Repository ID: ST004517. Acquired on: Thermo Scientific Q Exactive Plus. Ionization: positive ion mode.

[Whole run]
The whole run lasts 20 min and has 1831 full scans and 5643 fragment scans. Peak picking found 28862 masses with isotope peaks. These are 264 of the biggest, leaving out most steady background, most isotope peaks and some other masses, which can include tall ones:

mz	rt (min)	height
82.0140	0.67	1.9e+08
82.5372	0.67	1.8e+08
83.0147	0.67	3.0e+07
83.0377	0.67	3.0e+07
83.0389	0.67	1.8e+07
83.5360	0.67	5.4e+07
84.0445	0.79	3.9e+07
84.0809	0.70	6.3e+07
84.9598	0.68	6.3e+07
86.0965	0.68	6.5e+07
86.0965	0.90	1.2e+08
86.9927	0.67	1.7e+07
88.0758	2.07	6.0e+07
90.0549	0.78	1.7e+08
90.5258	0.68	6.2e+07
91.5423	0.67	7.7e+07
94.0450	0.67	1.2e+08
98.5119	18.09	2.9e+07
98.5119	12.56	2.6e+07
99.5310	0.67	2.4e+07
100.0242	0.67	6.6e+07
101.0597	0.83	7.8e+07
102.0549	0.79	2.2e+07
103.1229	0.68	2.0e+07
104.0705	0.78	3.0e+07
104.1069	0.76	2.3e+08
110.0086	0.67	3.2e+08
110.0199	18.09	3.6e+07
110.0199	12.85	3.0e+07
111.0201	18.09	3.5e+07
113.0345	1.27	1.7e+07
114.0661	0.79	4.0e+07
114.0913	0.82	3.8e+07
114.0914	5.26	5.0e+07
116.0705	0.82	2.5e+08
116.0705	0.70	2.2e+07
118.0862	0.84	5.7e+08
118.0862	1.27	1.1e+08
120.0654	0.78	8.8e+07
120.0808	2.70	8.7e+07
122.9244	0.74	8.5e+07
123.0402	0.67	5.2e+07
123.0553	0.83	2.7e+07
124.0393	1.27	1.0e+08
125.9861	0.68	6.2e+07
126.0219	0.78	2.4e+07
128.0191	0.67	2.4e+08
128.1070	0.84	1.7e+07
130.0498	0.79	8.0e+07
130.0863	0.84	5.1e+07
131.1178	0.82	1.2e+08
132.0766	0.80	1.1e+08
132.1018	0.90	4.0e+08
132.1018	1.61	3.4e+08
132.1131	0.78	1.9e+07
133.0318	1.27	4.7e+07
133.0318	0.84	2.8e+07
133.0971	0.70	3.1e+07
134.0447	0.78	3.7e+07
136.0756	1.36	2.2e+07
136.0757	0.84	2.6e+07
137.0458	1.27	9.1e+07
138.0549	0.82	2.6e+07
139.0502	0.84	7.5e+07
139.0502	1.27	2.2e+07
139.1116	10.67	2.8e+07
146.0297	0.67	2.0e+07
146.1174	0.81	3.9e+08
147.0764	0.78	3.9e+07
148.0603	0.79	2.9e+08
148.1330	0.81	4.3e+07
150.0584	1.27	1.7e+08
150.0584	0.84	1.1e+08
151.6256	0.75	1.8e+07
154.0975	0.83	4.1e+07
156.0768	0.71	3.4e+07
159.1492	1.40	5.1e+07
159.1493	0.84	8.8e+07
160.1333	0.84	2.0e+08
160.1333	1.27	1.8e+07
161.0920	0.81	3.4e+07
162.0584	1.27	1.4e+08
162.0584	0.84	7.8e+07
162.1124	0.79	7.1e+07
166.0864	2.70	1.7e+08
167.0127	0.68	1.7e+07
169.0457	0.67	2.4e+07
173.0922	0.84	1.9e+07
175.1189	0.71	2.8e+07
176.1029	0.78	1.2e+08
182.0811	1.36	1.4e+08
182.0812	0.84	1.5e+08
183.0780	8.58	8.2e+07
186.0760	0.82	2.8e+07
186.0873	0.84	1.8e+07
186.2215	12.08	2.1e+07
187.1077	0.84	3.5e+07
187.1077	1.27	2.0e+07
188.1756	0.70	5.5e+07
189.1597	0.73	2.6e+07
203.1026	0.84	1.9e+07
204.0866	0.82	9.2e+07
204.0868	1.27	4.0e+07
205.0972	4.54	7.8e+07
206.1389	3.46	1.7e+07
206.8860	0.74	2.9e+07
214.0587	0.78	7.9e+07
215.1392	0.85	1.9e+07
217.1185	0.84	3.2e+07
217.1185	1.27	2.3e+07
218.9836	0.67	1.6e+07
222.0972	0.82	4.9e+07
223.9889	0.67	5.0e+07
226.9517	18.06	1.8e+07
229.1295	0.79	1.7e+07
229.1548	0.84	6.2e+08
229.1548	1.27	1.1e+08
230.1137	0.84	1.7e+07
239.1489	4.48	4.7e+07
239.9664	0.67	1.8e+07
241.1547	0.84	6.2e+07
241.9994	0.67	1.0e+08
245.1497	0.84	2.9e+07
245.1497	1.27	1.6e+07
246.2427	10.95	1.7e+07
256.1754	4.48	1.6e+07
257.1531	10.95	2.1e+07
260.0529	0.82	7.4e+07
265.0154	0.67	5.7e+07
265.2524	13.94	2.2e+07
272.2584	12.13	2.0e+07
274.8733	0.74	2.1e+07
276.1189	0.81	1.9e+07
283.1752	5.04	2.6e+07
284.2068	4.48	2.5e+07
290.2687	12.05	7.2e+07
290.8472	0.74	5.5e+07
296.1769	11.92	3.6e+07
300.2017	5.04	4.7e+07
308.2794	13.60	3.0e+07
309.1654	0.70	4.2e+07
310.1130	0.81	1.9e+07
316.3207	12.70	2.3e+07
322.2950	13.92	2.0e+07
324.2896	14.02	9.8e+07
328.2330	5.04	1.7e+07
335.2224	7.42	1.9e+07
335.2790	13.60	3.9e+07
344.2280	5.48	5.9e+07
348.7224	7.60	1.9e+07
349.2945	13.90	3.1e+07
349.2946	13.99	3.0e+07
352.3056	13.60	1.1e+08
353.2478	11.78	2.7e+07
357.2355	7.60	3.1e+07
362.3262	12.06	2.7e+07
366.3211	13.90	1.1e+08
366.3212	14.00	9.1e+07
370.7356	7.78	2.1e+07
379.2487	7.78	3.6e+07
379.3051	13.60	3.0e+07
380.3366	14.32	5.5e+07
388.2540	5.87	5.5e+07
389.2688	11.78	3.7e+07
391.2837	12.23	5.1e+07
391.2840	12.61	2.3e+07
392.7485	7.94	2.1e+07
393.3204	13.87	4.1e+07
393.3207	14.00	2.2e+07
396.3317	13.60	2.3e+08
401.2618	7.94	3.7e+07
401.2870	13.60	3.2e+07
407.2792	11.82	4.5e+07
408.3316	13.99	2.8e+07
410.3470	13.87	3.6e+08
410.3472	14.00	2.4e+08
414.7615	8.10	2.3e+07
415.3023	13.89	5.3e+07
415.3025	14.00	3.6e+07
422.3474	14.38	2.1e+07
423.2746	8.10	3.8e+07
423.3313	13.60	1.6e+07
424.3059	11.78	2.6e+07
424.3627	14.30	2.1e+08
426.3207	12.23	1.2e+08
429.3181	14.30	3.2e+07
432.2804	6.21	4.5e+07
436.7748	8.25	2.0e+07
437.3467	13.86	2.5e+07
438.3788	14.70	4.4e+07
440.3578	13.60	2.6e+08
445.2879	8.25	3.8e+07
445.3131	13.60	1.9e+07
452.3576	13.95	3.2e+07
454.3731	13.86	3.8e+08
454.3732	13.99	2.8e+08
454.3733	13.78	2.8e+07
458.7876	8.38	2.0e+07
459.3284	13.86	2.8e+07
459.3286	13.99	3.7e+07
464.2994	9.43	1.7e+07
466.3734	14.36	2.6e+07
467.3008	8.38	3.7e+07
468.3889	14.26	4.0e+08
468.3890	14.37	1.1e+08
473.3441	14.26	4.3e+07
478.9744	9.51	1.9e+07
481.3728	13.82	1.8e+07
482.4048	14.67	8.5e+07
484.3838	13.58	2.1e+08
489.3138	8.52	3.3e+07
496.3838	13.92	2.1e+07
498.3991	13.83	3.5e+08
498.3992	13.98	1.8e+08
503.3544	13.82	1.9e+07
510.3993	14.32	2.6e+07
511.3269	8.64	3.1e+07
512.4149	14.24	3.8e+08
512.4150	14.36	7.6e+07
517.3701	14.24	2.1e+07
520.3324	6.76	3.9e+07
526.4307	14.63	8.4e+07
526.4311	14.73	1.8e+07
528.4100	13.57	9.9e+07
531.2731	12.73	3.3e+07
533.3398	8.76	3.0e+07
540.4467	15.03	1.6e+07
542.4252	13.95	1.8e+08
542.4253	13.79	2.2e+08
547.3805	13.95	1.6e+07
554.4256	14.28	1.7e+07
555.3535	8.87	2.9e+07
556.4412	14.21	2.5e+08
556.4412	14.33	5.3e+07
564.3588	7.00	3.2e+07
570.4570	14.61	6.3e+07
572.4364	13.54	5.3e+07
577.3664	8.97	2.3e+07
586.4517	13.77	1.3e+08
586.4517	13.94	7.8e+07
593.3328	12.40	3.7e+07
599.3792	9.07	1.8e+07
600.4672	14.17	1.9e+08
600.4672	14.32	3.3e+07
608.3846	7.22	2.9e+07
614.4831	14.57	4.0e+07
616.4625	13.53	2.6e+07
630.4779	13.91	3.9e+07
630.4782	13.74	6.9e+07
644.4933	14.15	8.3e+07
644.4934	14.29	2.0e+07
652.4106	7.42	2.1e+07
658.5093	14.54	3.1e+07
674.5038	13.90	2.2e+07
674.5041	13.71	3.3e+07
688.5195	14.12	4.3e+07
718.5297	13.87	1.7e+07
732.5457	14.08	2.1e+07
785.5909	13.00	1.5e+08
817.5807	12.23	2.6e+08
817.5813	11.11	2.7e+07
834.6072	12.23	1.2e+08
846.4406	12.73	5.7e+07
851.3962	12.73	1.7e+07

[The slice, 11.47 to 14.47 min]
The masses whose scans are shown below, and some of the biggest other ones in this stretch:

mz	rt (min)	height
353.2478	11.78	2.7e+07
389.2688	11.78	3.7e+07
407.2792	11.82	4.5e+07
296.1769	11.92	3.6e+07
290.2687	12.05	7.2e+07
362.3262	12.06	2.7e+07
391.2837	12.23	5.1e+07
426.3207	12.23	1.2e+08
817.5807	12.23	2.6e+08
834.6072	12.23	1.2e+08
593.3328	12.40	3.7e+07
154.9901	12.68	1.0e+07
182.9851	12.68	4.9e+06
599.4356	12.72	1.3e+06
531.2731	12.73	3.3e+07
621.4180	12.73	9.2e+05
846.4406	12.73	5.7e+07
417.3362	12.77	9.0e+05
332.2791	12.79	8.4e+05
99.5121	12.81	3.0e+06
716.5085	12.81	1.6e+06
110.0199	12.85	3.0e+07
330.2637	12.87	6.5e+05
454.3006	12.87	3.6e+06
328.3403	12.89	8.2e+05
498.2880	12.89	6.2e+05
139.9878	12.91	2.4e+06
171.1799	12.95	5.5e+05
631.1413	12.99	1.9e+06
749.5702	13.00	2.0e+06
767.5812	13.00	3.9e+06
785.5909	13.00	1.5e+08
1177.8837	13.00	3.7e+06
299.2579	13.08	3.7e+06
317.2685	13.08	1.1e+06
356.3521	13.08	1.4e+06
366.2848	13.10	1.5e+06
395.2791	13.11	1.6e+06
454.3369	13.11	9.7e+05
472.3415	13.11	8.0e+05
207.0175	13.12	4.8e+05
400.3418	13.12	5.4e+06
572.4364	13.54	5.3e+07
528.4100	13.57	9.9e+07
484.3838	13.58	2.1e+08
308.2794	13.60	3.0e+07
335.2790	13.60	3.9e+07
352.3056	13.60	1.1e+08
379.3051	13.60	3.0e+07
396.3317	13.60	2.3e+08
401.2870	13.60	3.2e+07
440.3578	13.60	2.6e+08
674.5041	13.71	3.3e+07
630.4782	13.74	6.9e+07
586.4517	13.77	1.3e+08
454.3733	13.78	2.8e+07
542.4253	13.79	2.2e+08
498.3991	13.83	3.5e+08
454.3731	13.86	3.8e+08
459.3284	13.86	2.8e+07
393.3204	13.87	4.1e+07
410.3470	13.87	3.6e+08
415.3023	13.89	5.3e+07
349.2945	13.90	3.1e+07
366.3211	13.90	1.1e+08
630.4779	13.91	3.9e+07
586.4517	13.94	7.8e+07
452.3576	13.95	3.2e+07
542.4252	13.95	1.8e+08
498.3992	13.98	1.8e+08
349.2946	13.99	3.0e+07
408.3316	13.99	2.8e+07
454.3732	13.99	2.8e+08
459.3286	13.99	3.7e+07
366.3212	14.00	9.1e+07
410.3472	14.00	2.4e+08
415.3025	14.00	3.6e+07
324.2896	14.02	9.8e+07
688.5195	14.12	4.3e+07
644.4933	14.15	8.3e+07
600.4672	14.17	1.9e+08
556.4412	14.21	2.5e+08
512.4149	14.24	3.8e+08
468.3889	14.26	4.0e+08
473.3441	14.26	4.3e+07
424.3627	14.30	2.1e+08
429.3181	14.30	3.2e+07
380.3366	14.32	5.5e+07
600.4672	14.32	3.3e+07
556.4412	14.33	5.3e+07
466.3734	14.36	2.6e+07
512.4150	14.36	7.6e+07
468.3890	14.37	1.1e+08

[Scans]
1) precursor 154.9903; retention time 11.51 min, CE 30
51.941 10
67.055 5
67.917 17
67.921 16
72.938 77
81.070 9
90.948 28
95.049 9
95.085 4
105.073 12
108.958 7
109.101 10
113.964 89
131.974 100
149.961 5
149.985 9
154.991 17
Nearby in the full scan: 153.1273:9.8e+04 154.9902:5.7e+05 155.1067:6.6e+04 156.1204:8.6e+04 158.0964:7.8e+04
Reads as inorganic or metal-containing ion. Estimated probability 0.80.

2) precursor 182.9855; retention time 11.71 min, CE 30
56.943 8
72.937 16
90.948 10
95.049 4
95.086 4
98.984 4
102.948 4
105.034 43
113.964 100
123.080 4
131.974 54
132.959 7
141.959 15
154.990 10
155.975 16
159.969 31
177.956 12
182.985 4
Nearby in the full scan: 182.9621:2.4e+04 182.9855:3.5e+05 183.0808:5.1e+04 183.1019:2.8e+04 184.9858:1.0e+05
Reads as inorganic or metal-containing ion. Estimated probability 0.80.

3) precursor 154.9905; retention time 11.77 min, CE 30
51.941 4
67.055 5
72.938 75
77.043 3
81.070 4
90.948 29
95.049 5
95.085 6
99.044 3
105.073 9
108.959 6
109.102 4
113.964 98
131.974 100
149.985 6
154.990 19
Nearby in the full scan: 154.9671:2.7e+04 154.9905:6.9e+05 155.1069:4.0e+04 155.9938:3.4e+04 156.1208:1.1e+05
Reads as inorganic or metal-containing ion. Estimated probability 0.80.

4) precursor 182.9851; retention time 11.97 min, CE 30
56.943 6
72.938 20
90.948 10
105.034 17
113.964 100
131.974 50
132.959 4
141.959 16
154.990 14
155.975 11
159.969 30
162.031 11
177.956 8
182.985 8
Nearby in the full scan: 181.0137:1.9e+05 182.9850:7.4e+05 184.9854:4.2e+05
Reads as inorganic or metal-containing ion. Estimated probability 0.80.

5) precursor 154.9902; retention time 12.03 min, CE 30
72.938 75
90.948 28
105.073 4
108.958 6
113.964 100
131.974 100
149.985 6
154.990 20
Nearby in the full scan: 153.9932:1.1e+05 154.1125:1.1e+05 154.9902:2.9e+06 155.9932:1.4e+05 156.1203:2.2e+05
Reads as inorganic or metal-containing ion. Estimated probability 0.80.

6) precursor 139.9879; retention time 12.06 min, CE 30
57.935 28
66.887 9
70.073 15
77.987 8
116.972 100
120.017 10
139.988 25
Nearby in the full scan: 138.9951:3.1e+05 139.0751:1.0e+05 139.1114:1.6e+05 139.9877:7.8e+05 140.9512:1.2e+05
Reads as inorganic or metal-containing ion. Estimated probability 0.65.

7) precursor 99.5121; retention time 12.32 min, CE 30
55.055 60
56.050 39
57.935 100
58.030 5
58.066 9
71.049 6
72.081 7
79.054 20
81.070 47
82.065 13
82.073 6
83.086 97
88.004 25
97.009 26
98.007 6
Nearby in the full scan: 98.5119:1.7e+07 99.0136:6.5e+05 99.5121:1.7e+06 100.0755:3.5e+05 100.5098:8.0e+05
No confident match or formula. The spectrum may be mixed.

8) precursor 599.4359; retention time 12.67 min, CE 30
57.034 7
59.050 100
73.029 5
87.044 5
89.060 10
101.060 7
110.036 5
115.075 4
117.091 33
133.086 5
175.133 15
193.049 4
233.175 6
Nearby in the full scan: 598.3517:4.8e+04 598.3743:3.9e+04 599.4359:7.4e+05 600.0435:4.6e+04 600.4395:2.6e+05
[M+H]+ of C30H62O11; a weak lead is CC(O)COC(C)COC(C)COC(C)COC(C)COCC(C)OCC(C)OCC(C)OCC(C)OCC(C)O or something close to it. Estimated probability 0.52.
Assigned peaks: 57.034 C3H5O+; 59.050 C3H7O+; 73.029 C3H5O2+; 87.044 C4H7O2+; 89.060 C4H9O2+; 101.060 C5H9O2+; 117.091 C6H13O2+; 175.133 C9H19O3+; 193.049 C10H9O4+; 233.175 C12H25O4+

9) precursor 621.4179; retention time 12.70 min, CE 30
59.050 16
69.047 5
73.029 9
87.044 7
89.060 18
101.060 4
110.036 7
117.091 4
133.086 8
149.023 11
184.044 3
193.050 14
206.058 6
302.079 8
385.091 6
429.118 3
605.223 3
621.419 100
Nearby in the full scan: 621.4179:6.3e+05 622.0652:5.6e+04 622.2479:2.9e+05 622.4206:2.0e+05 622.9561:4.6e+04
Elutes with scan 8, and the two masses fit one molecule, C30H62O11, as [M+H]+ there and [M+Na]+ here. [M+Na]+ of C30H62O11; a weak lead is CC(O)COC(C)COC(C)COC(C)COC(C)COCC(C)OCC(C)OCC(C)OCC(C)OCC(C)O or something close to it. Estimated probability 0.52. Class: Organooxygen compounds. This ion alone may not settle the call.
Assigned peaks: 59.050 C3H7O+; 73.029 C3H5O2+; 87.044 C4H7O2+; 89.060 C4H9O2+; 101.060 C5H9O2+; 110.036 C6H6O2+•; 117.091 C6H13O2+; 149.023 C8H5O3+; 193.050 C10H9O4+; 206.058 C11H10O4+•; 621.419 C30H62NaO11+ precursor

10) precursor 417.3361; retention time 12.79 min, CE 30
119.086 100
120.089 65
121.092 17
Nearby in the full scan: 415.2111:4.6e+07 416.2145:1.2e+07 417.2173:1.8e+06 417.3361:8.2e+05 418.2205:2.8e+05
C27H45O3+; most likely C27H44O3 as [M+H]+. No structure assigned. Estimated probability 0.87. Class: Steroids and steroid derivatives. The spectrum may be mixed.
Assigned peaks: 119.086 C9H11+

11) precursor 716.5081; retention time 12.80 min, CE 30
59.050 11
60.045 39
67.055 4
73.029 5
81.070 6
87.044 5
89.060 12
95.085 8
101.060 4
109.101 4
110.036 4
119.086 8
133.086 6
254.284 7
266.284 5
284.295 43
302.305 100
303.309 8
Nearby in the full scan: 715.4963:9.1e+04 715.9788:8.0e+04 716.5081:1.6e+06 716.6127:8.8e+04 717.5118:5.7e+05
Small ions: 119.086 C9H11+, 95.085 C7H11+, 89.060 C4H9O2+, 81.070 C6H9+, 60.045 C2H6NO+, 59.050 C3H7O+. Formula candidates: C42H70NO8+ 0.38.

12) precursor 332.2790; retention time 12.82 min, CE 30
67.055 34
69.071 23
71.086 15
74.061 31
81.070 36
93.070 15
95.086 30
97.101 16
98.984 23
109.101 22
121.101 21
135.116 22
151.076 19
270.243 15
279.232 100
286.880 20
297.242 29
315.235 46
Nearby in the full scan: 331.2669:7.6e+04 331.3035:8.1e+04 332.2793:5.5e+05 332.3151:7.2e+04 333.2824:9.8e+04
Tentative composition C18H38NO4+. Estimated probability 0.80.
Assigned peaks: 67.055 C5H7+; 69.071 C5H9+; 71.086 C5H11+; 81.070 C6H9+; 93.070 C7H9+; 95.086 C7H11+; 97.101 C7H13+; 109.101 C8H13+; 121.101 C9H13+; 135.116 C10H15+; 151.076 C9H11O2+; 270.243 C16H32NO2+ loss of C2H6O2; 279.232 C18H31O2+ loss of 2 H2O + NH3; 297.242 C18H33O3+ loss of H2O + NH3

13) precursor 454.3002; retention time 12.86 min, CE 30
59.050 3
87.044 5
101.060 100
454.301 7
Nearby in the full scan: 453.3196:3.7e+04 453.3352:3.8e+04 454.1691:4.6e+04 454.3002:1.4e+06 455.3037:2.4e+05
Formula candidates: C21H44NO9+ 0.86. Top candidate: [M+NH4]+ of C21H40O9. If C21H44NO9+: peaks explained: 101.060 C5H9O2+, 87.044 C4H7O2+.

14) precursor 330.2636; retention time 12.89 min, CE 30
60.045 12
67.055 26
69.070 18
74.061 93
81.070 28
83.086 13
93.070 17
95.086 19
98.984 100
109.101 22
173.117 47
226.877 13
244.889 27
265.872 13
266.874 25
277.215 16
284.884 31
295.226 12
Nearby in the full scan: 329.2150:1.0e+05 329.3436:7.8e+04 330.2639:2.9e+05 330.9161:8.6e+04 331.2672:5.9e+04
The ion is C18H36NO4+. Estimated probability 0.91.
Assigned peaks: 67.055 C5H7+; 69.070 C5H9+; 81.070 C6H9+; 83.086 C6H11+; 93.070 C7H9+; 95.086 C7H11+; 109.101 C8H13+; 173.117 C9H17O3+; 277.215 C18H29O2+ loss of 2 H2O + NH3; 295.226 C18H31O3+ loss of H2O + NH3

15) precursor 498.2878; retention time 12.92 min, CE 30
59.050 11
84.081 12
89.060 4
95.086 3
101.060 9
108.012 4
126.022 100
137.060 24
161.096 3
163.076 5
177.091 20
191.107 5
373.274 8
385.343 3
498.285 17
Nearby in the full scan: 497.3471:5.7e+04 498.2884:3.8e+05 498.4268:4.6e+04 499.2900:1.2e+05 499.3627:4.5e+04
Tentative composition C26H44NO6S+. Estimated probability 0.55.
Assigned peaks: 59.050 C3H7O+; 84.081 C5H10N+; 101.060 C5H9O2+; 108.012 C2H6NO2S+; 126.022 C2H8NO3S+; 137.060 C8H9O2+; 163.076 C10H11O2+; 177.091 C11H13O2+; 191.107 C12H15O2+; 373.274 C24H37O3+; 498.285 C26H44NO6S+ precursor

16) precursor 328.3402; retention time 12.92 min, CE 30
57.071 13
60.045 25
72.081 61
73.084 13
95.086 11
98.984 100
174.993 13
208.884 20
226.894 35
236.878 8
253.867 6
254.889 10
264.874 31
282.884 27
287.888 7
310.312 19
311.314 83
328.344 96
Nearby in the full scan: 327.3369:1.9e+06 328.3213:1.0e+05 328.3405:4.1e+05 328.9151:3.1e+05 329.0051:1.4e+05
The ion is C20H43N2O+. What was isolated is the M+1 isotope of that ion. The spectrum may be mixed.

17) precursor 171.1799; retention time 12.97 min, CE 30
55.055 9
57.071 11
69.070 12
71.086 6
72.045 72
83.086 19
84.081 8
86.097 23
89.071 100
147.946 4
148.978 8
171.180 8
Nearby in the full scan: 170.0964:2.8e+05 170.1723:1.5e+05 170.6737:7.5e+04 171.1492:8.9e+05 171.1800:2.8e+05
Unassigned. The spectrum may be mixed.

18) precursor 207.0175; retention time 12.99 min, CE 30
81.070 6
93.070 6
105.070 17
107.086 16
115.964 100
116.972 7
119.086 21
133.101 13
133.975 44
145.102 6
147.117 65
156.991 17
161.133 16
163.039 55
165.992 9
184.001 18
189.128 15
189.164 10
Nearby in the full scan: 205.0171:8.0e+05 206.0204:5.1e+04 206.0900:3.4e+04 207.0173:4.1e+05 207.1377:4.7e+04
Unknown.

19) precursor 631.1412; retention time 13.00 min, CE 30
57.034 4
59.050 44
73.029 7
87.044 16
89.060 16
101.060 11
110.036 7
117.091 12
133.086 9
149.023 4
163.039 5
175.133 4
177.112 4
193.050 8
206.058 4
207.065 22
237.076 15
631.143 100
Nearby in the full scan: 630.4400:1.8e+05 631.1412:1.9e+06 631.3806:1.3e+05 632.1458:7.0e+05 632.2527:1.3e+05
C31H28NaO13+; most likely C31H28O13 as [M+Na]+. No structure assigned. This ion alone may not settle the call. Estimated probability 0.78.
Assigned peaks: 57.034 C3H5O+; 59.050 C3H7O+; 73.029 C3H5O2+; 87.044 C4H7O2+; 89.060 C4H9O2+; 101.060 C5H9O2+; 110.036 C6H6O2+•; 117.091 C6H13O2+; 149.023 C8H5O3+; 163.039 C9H7O3+; 177.112 C8H17O4+; 193.050 C10H9O4+; 207.065 C11H11O4+; 237.076 C12H13O5+; 631.143 C31H28NaO13+ precursor

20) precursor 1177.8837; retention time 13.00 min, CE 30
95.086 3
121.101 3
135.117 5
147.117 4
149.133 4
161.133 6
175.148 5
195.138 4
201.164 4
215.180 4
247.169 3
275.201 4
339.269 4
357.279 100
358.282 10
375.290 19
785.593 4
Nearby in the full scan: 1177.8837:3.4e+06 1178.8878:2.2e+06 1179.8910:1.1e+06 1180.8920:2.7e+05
Small ions: 161.133 C12H17+, 135.117 C10H15+.

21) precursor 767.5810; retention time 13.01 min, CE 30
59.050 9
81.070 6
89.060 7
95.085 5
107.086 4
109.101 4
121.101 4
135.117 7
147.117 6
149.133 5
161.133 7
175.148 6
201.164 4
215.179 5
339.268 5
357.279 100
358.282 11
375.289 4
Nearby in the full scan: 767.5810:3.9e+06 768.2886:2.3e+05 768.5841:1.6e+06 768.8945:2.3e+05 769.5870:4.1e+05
[M+H]+ of C48H78O7; a weak lead is CC(CCC(=O)OC1CCC2(C)C(CCC3C2CC(O)C2(C)C(C(C)CCC(=O)O)CCC32)C1)C1CCC2C3CCC4CC(O)CCC4(C)C3CC(O)C12C or something close to it. Estimated probability 0.51.
Assigned peaks: 59.050 C3H7O+; 81.070 C6H9+; 95.085 C7H11+; 109.101 C8H13+; 121.101 C9H13+; 135.117 C10H15+; 147.117 C11H15+; 149.133 C11H17+; 161.133 C12H17+; 175.148 C13H19+; 201.164 C15H21+; 215.179 C16H23+; 339.268 C24H35O+; 357.279 C24H37O2+

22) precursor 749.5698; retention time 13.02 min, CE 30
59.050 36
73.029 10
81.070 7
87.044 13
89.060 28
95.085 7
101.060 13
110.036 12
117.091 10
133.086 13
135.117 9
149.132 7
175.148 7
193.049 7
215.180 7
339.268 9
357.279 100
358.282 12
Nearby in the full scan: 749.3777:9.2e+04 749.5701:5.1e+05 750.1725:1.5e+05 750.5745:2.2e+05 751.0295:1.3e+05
Comes out with scan 21, and the two masses fit one molecule, C48H78O7, as [M+H]+ there and [M+H-H2O]+ here. So this ion is probably C48H77O6+.
Assigned peaks: 59.050 C3H7O+; 73.029 C3H5O2+; 81.070 C6H9+; 87.044 C4H7O2+; 95.085 C7H11+; 101.060 C5H9O2+; 110.036 C6H6O2+•; 117.091 C6H13O2+; 135.117 C10H15+; 149.132 C11H17+; 175.148 C13H19+; 193.049 C10H9O4+; 215.180 C16H23+; 339.268 C24H35O+; 357.279 C24H37O2+

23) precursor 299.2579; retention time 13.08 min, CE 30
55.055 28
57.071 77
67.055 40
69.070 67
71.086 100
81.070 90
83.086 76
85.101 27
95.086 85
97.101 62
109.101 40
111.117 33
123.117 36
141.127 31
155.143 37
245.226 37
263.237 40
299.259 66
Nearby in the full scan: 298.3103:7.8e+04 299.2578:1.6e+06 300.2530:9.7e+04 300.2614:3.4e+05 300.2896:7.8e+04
Precursor ion composition C18H35O3+; no structure assigned.
Assigned peaks: 55.055 C4H7+; 57.071 C4H9+; 67.055 C5H7+; 69.070 C5H9+; 71.086 C5H11+; 81.070 C6H9+; 83.086 C6H11+; 85.101 C6H13+; 95.086 C7H11+; 97.101 C7H13+; 109.101 C8H13+; 111.117 C8H15+; 123.117 C9H15+; 141.127 C9H17O+; 155.143 C10H19O+; 245.226 C18H29+ loss of 3 H2O; 263.237 C18H31O+ loss of 2 H2O; 299.259 C18H35O3+ precursor

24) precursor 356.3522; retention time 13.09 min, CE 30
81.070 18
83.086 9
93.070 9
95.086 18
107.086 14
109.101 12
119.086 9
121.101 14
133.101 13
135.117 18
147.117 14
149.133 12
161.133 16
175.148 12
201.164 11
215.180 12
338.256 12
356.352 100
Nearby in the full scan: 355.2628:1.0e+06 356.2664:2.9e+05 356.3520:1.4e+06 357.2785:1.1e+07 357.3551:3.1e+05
Tentative composition C22H46NO2+. Estimated probability 0.52.
Assigned peaks: 81.070 C6H9+; 83.086 C6H11+; 93.070 C7H9+; 95.086 C7H11+; 107.086 C8H11+; 109.101 C8H13+; 119.086 C9H11+; 121.101 C9H13+; 135.117 C10H15+; 147.117 C11H15+; 149.133 C11H17+; 161.133 C12H17+; 175.148 C13H19+; 356.352 C22H46NO2+ precursor

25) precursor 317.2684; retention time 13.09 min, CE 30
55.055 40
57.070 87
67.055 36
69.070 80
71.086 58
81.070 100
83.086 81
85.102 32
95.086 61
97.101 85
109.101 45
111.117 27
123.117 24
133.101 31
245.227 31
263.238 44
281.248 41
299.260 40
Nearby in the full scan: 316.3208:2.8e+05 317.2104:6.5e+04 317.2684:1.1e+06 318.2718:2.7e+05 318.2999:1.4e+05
Likely 9,10-Dihydroxystearic acid, CCCCCCCCC(O)C(O)CCCCCCCC(=O)O or a close isomer (C18H36O4, [M+H]+). Estimated probability 0.80.
Assigned peaks: 55.055 C4H7+; 57.070 C4H9+; 67.055 C5H7+; 69.070 C5H9+; 71.086 C5H11+; 81.070 C6H9+; 83.086 C6H11+; 85.102 C6H13+; 95.086 C7H11+; 97.101 C7H13+; 109.101 C8H13+; 111.117 C8H15+; 123.117 C9H15+; 245.227 C18H29+; 263.238 C18H31O+ loss of 3 H2O; 281.248 C18H33O2+ loss of 2 H2O

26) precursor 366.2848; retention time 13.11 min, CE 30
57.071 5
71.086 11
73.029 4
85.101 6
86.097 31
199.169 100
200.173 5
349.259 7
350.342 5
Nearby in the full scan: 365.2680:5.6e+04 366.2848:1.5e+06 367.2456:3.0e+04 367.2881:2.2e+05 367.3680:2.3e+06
The ion is C18H40NO6+. Estimated probability 0.99.
Assigned peaks: 57.071 C4H9+; 71.086 C5H11+; 85.101 C6H13+; 199.169 C12H23O2+; 349.259 C18H37O6+ loss of NH3

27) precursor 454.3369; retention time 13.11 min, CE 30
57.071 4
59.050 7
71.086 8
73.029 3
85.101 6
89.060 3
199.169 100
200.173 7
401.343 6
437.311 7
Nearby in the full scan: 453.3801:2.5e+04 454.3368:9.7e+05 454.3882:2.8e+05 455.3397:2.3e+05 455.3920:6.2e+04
C22H48NO8+; most likely C22H44O8 as [M+NH4]+. No structure assigned. Estimated probability 0.99.
Assigned peaks: 59.050 C3H7O+; 71.086 C5H11+; 85.101 C6H13+; 199.169 C12H23O2+; 437.311 C22H45O8+ loss of NH3
Ranked candidates for C22H44O8 [M+NH4]+: 0.44 CCCCCCCCCC(=O)OCCOCCOCCOCCOCCOCCO; 0.56 none of these

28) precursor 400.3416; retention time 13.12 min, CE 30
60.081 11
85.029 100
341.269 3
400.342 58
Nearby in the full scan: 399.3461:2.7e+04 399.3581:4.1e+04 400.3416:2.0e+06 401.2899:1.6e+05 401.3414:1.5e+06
Lipid CAR 16:0 (C23H45NO4, [M+H]+), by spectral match.
Assigned peaks: 60.081 C3H10N+; 85.029 C4H5O2+; 341.269 C20H37O4+ loss of C3H9N; 400.342 C23H46NO4+ precursor

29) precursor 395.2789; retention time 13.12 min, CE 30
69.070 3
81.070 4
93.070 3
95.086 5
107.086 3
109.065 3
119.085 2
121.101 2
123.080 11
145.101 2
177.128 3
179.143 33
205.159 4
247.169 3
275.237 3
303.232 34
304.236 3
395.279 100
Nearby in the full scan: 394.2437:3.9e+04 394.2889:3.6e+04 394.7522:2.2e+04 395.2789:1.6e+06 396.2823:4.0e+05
C23H39O5+; most likely C23H38O5 as [M+H]+. No structure assigned. Estimated probability 0.88.
Assigned peaks: 69.070 C5H9+; 81.070 C6H9+; 93.070 C7H9+; 95.086 C7H11+; 107.086 C8H11+; 109.065 C7H9O+; 119.085 C9H11+; 121.101 C9H13+; 123.080 C8H11O+; 145.101 C11H13+; 177.128 C12H17O+; 179.143 C12H19O+; 205.159 C14H21O+; 247.169 C16H23O2+; 275.237 C19H31O+; 303.232 C20H31O2+ loss of C3H8O3; 395.279 C23H39O5+ precursor
Ranked candidates for C23H38O5 [M+H]+: 0.12 CCCCCc1oc(C=CCCCCCCC(=O)OCC(O)CO)c(C)c1C (in silico); 0.88 none of these

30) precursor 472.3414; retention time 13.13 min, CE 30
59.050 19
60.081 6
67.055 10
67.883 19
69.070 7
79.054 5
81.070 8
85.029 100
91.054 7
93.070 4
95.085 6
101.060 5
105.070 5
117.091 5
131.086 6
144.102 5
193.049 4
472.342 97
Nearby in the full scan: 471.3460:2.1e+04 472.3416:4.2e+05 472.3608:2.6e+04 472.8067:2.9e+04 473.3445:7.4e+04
The ion is C29H46NO4+. Estimated probability 1.00.
Assigned peaks: 59.050 C3H7O+; 60.081 C3H10N+; 67.055 C5H7+; 69.070 C5H9+; 79.054 C6H7+; 81.070 C6H9+; 85.029 C4H5O2+; 91.054 C7H7+; 95.085 C7H11+; 101.060 C5H9O2+; 105.070 C8H9+; 117.091 C6H13O2+; 131.086 C10H11+; 144.102 C7H14NO2+; 472.342 C29H46NO4+ precursor

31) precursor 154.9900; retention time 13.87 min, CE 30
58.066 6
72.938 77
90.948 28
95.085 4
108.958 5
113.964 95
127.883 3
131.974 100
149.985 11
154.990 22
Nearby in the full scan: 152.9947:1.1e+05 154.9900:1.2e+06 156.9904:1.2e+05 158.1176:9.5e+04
Reads as inorganic or metal-containing ion. Estimated probability 0.80.

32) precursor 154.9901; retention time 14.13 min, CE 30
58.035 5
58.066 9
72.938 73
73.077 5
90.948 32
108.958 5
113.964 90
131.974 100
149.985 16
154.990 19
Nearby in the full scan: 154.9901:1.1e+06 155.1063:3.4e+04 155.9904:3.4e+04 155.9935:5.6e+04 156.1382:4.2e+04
Reads as inorganic or metal-containing ion. Estimated probability 0.80.

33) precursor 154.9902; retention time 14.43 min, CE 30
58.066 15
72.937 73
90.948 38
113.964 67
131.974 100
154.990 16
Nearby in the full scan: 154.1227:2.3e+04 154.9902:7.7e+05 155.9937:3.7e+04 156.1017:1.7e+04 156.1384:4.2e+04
Reads as inorganic or metal-containing ion. Estimated probability 0.80.

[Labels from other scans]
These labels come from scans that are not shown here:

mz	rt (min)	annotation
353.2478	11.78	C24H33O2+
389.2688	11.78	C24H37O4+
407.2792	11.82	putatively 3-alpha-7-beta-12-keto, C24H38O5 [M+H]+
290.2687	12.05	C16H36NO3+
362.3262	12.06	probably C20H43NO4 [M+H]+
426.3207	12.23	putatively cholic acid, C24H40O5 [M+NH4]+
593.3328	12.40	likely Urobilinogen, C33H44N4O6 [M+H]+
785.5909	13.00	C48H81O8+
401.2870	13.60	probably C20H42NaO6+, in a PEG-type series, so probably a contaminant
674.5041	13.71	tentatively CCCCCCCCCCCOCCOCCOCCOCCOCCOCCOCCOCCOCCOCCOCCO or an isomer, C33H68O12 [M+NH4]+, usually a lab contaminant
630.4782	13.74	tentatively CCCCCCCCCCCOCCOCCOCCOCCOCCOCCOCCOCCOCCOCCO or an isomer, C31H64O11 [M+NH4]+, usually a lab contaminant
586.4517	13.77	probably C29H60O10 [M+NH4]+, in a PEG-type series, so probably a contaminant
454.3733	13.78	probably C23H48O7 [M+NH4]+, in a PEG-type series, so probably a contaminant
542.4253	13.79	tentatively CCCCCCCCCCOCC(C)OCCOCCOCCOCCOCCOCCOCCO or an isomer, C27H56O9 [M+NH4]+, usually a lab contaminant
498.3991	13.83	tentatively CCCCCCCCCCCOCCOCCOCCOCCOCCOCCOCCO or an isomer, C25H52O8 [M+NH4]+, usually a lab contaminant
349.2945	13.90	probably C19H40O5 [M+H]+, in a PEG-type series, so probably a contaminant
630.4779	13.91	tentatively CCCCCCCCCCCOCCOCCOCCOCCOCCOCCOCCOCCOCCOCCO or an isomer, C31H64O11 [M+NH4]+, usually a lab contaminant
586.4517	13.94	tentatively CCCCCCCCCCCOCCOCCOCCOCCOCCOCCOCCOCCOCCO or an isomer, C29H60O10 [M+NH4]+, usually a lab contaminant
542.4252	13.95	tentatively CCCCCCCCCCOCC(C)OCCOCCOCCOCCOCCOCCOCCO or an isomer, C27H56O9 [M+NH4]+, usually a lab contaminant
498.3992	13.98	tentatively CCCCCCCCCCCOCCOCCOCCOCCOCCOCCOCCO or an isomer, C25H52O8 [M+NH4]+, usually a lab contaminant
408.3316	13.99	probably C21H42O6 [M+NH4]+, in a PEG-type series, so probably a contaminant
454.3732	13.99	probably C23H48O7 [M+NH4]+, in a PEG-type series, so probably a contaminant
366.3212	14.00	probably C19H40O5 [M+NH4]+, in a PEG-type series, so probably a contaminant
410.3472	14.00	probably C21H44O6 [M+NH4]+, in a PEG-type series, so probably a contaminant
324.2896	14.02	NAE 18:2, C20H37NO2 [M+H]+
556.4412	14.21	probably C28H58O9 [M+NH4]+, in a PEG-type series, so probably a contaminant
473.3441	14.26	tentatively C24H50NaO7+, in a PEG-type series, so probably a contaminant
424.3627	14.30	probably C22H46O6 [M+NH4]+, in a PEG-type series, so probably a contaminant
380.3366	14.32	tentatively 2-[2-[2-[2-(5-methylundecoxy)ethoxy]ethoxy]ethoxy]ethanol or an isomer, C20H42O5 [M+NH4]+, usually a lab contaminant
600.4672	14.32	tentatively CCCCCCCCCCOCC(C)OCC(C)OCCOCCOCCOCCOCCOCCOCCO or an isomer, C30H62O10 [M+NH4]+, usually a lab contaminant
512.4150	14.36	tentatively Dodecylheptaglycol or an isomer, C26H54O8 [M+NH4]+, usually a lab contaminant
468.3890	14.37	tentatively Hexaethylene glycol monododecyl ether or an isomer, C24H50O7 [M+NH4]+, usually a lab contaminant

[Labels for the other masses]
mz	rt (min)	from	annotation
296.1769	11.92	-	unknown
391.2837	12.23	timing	probably [M+H-H2O]+ of the molecule that gives 426.3207 (putatively cholic acid)
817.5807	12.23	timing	probably [2M+H]+ of the molecule that gives 426.3207 (putatively cholic acid)
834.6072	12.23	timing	probably [2M+NH4]+ of the molecule that gives 426.3207 (putatively cholic acid)
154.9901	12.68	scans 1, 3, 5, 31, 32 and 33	probably an inorganic or metal-containing ion
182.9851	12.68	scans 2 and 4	probably an inorganic or metal-containing ion
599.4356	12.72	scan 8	tentatively CC(O)COC(C)COC(C)COC(C)COC(C)COCC(C)OCC(C)OCC(C)OCC(C)OCC(C)O or an isomer, C30H62O11 [M+H]+, usually a lab contaminant
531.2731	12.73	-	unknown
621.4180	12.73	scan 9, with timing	probably [M+Na]+ of the molecule that gives 599.4356 (C30H62O11), usually a lab contaminant
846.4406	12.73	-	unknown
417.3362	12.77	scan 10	probably C27H44O3 [M+H]+ (the spectrum may be mixed)
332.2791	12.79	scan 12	tentatively C18H38NO4+
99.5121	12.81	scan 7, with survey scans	probably an isotope peak of 98.5119
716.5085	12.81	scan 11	unknown
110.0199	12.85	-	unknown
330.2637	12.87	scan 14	C18H36NO4+
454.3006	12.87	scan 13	unknown
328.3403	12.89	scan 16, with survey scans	probably an isotope peak of 327.3369
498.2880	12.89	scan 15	tentatively C26H44NO6S+
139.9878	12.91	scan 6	probably an inorganic or metal-containing ion
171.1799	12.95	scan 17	unknown
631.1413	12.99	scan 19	probably C31H28O13 [M+Na]+
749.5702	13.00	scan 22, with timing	probably [M+H-H2O]+ of the molecule that gives 767.5812 (C48H78O7)
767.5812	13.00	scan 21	tentatively CC(CCC(=O)OC1CCC2(C)C(CCC3C2CC(O)C2(C)C(C(C)CCC(=O)O)CCC32)C1)C1CCC2C3CCC4CC(O)CCC4(C)C3CC(O)C12C or an isomer, C48H78O7 [M+H]+
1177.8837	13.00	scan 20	unknown
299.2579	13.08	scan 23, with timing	probably [M+H-H2O]+ of the molecule that gives 317.2685 (likely 9,10-Dihydroxystearic acid or an isomer)
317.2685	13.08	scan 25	likely 9,10-Dihydroxystearic acid or an isomer, C18H36O4 [M+H]+
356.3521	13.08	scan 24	tentatively C22H46NO2+
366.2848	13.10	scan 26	C18H40NO6+
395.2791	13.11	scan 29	probably C23H38O5 [M+H]+
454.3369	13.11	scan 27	probably C22H44O8 [M+NH4]+
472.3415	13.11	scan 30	C29H46NO4+
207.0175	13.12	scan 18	unknown
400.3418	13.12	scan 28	putatively CAR 16:0, C23H45NO4 [M+H]+
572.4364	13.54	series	likely a PEG-type polymer or detergent, in a series 44.026 Da apart in neutral mass
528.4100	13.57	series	likely a PEG-type polymer or detergent, in a series 44.026 Da apart in neutral mass
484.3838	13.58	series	likely a PEG-type polymer or detergent, in a series 44.026 Da apart in neutral mass
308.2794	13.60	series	likely a PEG-type polymer or detergent, in a series 44.026 Da apart in neutral mass
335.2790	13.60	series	likely a PEG-type polymer or detergent, in a series 44.026 Da apart in neutral mass
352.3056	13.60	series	likely a PEG-type polymer or detergent, in a series 44.026 Da apart in neutral mass
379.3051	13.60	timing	probably [M+H]+ of the molecule that gives 401.2870 (C20H42O6), in a PEG-type series, so probably a contaminant
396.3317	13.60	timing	probably [M+NH4]+ of the molecule that gives 401.2870 (C20H42O6), in a PEG-type series, so probably a contaminant
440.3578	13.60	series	likely a PEG-type polymer or detergent, in a series 44.026 Da apart in neutral mass
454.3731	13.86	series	likely a PEG-type polymer or detergent, in a series 44.026 Da apart in neutral mass
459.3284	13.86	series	likely a PEG-type polymer or detergent, in a series 44.026 Da apart in neutral mass
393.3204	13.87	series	likely a PEG-type polymer or detergent, in a series 44.026 Da apart in neutral mass
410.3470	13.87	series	likely a PEG-type polymer or detergent, in a series 44.026 Da apart in neutral mass
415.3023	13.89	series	likely a PEG-type polymer or detergent, in a series 44.026 Da apart in neutral mass
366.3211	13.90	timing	probably [M+NH4]+ of the molecule that gives 349.2945 (C19H40O5), in a PEG-type series, so probably a contaminant
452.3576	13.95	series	likely a PEG-type polymer or detergent, in a series 44.026 Da apart in neutral mass
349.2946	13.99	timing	probably [M+H]+ of the molecule that gives 366.3212 (C19H40O5), in a PEG-type series, so probably a contaminant
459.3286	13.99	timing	probably [M+Na]+ of the molecule that gives 454.3732 (C23H48O7), in a PEG-type series, so probably a contaminant
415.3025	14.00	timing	probably [M+Na]+ of the molecule that gives 410.3472 (C21H44O6), in a PEG-type series, so probably a contaminant
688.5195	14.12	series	likely a PEG-type polymer or detergent, in a series 44.026 Da apart in neutral mass
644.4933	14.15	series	likely a PEG-type polymer or detergent, in a series 44.026 Da apart in neutral mass
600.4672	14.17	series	likely a PEG-type polymer or detergent, in a series 44.026 Da apart in neutral mass
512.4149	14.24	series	likely a PEG-type polymer or detergent, in a series 44.026 Da apart in neutral mass
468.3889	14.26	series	likely a PEG-type polymer or detergent, in a series 44.026 Da apart in neutral mass
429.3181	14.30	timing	probably [M+Na]+ of the molecule that gives 424.3627 (C22H46O6), in a PEG-type series, so probably a contaminant
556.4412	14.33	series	likely a PEG-type polymer or detergent, in a series 44.026 Da apart in neutral mass
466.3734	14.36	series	likely a PEG-type polymer or detergent, in a series 44.026 Da apart in neutral mass

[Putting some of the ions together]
- At 12.23 min, 4 masses probably come from one molecule, putatively cholic acid (C24H40O5): 426.3207 [M+NH4]+, 391.2837 [M+H-H2O]+, 817.5807 [2M+H]+ and 834.6072 [2M+NH4]+.
- At 12.72 min, 2 masses probably come from one molecule, tentatively CC(O)COC(C)COC(C)COC(C)COC(C)COCC(C)OCC(C)OCC(C)OCC(C)OCC(C)O or an isomer (C30H62O11), usually a lab contaminant: 599.4356 [M+H]+ and 621.4180 [M+Na]+.
- At 13.00 min, 2 masses probably come from one molecule, tentatively CC(CCC(=O)OC1CCC2(C)C(CCC3C2CC(O)C2(C)C(C(C)CCC(=O)O)CCC32)C1)C1CCC2C3CCC4CC(O)CCC4(C)C3CC(O)C12C or an isomer (C48H78O7): 767.5812 [M+H]+ and 749.5702 [M+H-H2O]+.
- At 13.08 min, 2 masses probably come from one molecule, likely 9,10-Dihydroxystearic acid or an isomer (C18H36O4): 317.2685 [M+H]+ and 299.2579 [M+H-H2O]+.
- At 13.60 min, 3 masses probably come from one molecule, C20H42O6, in a PEG-type series, so probably a contaminant: 401.2870 [M+Na]+, 379.3051 [M+H]+ and 396.3317 [M+NH4]+.
- At 13.90 min, 2 masses probably come from one molecule, C19H40O5, in a PEG-type series, so probably a contaminant: 349.2945 [M+H]+ and 366.3211 [M+NH4]+.
- At 13.99 min, 2 masses probably come from one molecule, C23H48O7, in a PEG-type series, so probably a contaminant: 454.3732 [M+NH4]+ and 459.3286 [M+Na]+.
- At 14.00 min, 2 masses probably come from one molecule, C21H44O6, in a PEG-type series, so probably a contaminant: 410.3472 [M+NH4]+ and 415.3025 [M+Na]+.
- At 14.00 min, 2 masses probably come from one molecule, C19H40O5, in a PEG-type series, so probably a contaminant: 366.3212 [M+NH4]+ and 349.2946 [M+H]+.
- At 14.30 min, 2 masses probably come from one molecule, C22H46O6, in a PEG-type series, so probably a contaminant: 424.3627 [M+NH4]+ and 429.3181 [M+Na]+.